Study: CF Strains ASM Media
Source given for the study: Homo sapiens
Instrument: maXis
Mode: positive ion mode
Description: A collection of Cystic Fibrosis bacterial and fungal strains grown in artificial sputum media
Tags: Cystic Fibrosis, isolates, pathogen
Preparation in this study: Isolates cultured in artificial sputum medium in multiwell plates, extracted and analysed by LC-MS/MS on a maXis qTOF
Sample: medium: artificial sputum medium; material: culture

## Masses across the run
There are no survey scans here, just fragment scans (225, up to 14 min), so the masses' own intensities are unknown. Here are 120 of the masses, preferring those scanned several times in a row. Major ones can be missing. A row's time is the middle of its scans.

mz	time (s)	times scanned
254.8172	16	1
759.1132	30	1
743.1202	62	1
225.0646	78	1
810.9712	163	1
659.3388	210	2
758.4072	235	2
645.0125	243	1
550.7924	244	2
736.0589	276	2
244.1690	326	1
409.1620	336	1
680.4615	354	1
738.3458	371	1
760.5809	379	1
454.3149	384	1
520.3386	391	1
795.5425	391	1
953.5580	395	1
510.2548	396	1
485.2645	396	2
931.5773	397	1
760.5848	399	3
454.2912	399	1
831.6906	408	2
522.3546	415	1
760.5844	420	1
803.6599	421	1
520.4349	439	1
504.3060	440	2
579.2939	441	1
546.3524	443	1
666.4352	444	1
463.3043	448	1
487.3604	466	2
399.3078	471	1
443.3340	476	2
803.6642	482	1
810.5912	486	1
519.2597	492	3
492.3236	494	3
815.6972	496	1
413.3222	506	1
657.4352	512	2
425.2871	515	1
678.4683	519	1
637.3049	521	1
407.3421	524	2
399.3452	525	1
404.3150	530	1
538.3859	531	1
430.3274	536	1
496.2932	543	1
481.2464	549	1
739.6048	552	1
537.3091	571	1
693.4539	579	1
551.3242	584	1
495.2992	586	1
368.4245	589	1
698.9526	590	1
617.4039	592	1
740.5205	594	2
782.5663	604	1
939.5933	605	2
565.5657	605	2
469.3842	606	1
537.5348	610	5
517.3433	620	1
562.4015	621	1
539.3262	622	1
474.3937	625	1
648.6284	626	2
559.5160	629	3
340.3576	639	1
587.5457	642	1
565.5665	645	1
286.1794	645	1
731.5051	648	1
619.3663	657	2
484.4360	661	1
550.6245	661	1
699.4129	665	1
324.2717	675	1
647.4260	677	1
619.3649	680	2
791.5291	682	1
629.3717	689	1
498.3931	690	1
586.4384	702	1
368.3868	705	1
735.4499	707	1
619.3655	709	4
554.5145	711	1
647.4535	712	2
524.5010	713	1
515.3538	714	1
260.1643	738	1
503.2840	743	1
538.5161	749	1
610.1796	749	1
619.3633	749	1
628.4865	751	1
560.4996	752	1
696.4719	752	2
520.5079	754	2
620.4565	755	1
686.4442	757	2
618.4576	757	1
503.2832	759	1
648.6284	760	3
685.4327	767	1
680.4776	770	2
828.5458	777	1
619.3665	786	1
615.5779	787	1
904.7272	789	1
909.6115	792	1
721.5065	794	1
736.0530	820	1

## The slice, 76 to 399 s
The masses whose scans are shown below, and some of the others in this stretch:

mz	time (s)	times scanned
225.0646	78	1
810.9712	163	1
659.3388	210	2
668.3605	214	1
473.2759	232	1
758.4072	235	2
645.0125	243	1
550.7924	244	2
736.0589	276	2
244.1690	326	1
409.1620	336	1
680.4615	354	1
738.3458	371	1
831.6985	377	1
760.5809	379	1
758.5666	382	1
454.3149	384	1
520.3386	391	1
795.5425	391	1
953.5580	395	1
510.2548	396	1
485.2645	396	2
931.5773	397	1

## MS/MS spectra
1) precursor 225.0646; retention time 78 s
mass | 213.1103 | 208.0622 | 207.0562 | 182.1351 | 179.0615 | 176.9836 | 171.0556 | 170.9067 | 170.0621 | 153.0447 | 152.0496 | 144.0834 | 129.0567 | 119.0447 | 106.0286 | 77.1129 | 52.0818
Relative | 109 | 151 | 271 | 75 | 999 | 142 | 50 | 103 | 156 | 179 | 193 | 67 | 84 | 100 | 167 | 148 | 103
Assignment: Likely phenazine-1-carboxylic acid, O=C(O)c1cccc2nc3ccccc3nc12 (C13H8N2O2, [M+H]+). Estimated probability 0.71.
Candidates for C13H8N2O2 [M+H]+, with the chance of each: phenazine-1-carboxylic acid, O=C(O)c1cccc2nc3ccccc3nc12: 0.71; something else: 0.29

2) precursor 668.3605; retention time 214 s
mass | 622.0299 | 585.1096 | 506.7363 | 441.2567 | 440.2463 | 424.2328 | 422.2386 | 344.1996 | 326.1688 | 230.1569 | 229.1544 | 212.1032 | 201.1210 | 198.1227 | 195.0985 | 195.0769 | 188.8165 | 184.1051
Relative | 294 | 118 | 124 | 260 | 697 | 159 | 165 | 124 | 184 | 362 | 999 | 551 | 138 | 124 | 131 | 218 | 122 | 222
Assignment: C30H50N7O10+; most likely C30H49N7O10 as [M+H]+. No structure assigned. Estimated probability 0.89. Class: Peptidomimetics. This scan alone may not settle the call.

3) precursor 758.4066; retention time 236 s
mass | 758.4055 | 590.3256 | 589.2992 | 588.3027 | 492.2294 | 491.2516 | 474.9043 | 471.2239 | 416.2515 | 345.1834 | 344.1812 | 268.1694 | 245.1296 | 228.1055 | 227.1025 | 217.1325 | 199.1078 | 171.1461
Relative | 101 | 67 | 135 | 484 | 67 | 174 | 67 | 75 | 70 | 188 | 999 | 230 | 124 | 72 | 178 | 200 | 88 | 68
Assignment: C37H56N7O10+; most likely C37H55N7O10 as [M+H]+. No structure assigned. This scan alone may not settle the call. Estimated probability 0.82.
Candidates for C37H55N7O10 [M+H]+, with the chance of each: CC(NC(=O)C(N)C(C)C)C(=O)N1CCCC1C(=O)NC(Cc1ccccc1)C(=O)N1CCCC1C(=O)NC(CCC(=O)O)C(=O)NC(C(=O)O)C(C)C (in silico): 0.18; something else: 0.82

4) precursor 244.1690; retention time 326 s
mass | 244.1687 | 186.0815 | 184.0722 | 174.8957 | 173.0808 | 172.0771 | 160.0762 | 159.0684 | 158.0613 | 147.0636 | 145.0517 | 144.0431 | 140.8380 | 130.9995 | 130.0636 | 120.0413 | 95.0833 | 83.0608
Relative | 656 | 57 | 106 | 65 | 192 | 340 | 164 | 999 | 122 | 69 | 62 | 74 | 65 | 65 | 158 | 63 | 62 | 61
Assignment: C16H22NO+; most likely C16H21NO as [M+H]+. No structure assigned. This scan alone may not settle the call. Estimated probability 0.88.

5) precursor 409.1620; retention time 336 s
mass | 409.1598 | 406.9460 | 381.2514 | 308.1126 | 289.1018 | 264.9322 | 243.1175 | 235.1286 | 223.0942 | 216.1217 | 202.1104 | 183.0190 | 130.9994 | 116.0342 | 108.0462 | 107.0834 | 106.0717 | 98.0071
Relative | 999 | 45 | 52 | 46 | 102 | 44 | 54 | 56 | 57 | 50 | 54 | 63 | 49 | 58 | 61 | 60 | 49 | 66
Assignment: Tentative composition C22H26NaO6+. This scan alone may not settle the call.

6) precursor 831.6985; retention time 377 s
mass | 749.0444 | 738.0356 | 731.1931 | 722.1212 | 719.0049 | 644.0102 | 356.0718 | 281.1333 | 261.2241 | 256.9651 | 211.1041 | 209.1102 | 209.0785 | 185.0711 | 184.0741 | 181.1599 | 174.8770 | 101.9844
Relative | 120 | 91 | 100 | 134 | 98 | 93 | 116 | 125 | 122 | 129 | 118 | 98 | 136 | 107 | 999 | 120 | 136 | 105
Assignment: Tentative composition C47H96N2O7P+. This scan alone may not settle the call.

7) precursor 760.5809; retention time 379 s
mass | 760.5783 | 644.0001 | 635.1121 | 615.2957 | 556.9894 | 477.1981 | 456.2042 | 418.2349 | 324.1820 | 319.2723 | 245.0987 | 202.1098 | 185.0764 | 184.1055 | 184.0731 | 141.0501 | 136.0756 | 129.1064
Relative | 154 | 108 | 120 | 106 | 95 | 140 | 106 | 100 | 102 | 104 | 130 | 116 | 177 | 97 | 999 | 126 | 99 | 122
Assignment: A weak lead: PC 34:1, C42H82NO8P, [M+H]+. Estimated probability 0.62.

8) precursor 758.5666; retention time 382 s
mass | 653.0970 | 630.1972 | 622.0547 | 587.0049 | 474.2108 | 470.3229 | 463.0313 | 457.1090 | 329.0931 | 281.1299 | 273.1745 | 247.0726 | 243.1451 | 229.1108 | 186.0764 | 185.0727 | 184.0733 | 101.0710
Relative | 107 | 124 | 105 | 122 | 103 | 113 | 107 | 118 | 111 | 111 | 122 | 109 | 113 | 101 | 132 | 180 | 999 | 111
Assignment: Tentative composition C42H81NO8P+. Estimated probability 0.69.

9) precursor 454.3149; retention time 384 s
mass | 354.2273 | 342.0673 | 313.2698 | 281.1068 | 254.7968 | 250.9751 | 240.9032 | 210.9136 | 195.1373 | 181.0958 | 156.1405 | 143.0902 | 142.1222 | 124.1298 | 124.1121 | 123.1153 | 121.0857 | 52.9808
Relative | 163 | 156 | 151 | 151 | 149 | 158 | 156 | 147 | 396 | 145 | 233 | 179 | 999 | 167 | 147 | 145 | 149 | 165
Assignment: Low-mass fragments fit 124.1121 C8H14N+, 121.0857 C5H13O3+. Formula candidates: C25H44NO6+, score 0.10. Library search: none.

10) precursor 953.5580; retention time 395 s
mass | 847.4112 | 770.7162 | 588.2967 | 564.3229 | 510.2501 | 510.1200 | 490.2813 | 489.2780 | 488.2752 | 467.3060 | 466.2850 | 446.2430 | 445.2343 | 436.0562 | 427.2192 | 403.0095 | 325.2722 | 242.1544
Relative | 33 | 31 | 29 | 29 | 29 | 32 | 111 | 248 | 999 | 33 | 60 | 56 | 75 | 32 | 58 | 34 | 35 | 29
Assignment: Likely the lipid LPE 17:1 (C22H44NO7P, [2M+Na]+). This ion alone may not settle the call. Estimated probability 0.78.

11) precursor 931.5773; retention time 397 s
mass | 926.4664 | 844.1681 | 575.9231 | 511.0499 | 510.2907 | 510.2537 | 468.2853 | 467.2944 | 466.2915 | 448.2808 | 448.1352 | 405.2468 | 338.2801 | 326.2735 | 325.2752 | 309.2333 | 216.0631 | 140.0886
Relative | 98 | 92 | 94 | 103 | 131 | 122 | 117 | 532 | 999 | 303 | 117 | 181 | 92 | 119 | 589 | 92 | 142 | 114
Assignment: Appears at about the same time as scan 10, and together they fit one molecule, C22H44NO7P, as [2M+Na]+ there and [2M+H]+ here. The ion is then C44H89N2O14P2+.

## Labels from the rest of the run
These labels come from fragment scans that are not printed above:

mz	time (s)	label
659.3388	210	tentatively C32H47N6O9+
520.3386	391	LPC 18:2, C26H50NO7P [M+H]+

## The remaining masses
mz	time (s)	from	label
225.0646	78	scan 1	likely phenazine-1-carboxylic acid, C13H8N2O2 [M+H]+
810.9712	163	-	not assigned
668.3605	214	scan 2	probably C30H49N7O10 [M+H]+
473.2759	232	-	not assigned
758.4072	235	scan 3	probably C37H55N7O10 [M+H]+
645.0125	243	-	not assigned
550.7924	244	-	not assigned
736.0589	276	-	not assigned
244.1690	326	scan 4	probably C16H21NO [M+H]+
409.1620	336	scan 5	tentatively C22H26NaO6+
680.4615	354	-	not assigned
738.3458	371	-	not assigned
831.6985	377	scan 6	tentatively C47H96N2O7P+
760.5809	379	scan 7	tentatively PC 34:1, C42H82NO8P [M+H]+
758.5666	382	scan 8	tentatively C42H81NO8P+
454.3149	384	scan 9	not assigned
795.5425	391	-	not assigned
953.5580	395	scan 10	likely LPE 17:1, C22H44NO7P [2M+Na]+
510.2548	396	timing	probably [M+2Na-H]+ of the molecule that gives 953.5580 (likely LPE 17:1)
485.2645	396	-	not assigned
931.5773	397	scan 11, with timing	probably [2M+H]+ of the molecule that gives 953.5580 (likely LPE 17:1)

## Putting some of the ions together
- At 395 s, 3 masses probably come from one molecule, likely LPE 17:1 (C22H44NO7P): 953.5580 [2M+Na]+, 510.2548 [M+2Na-H]+ and 931.5773 [2M+H]+.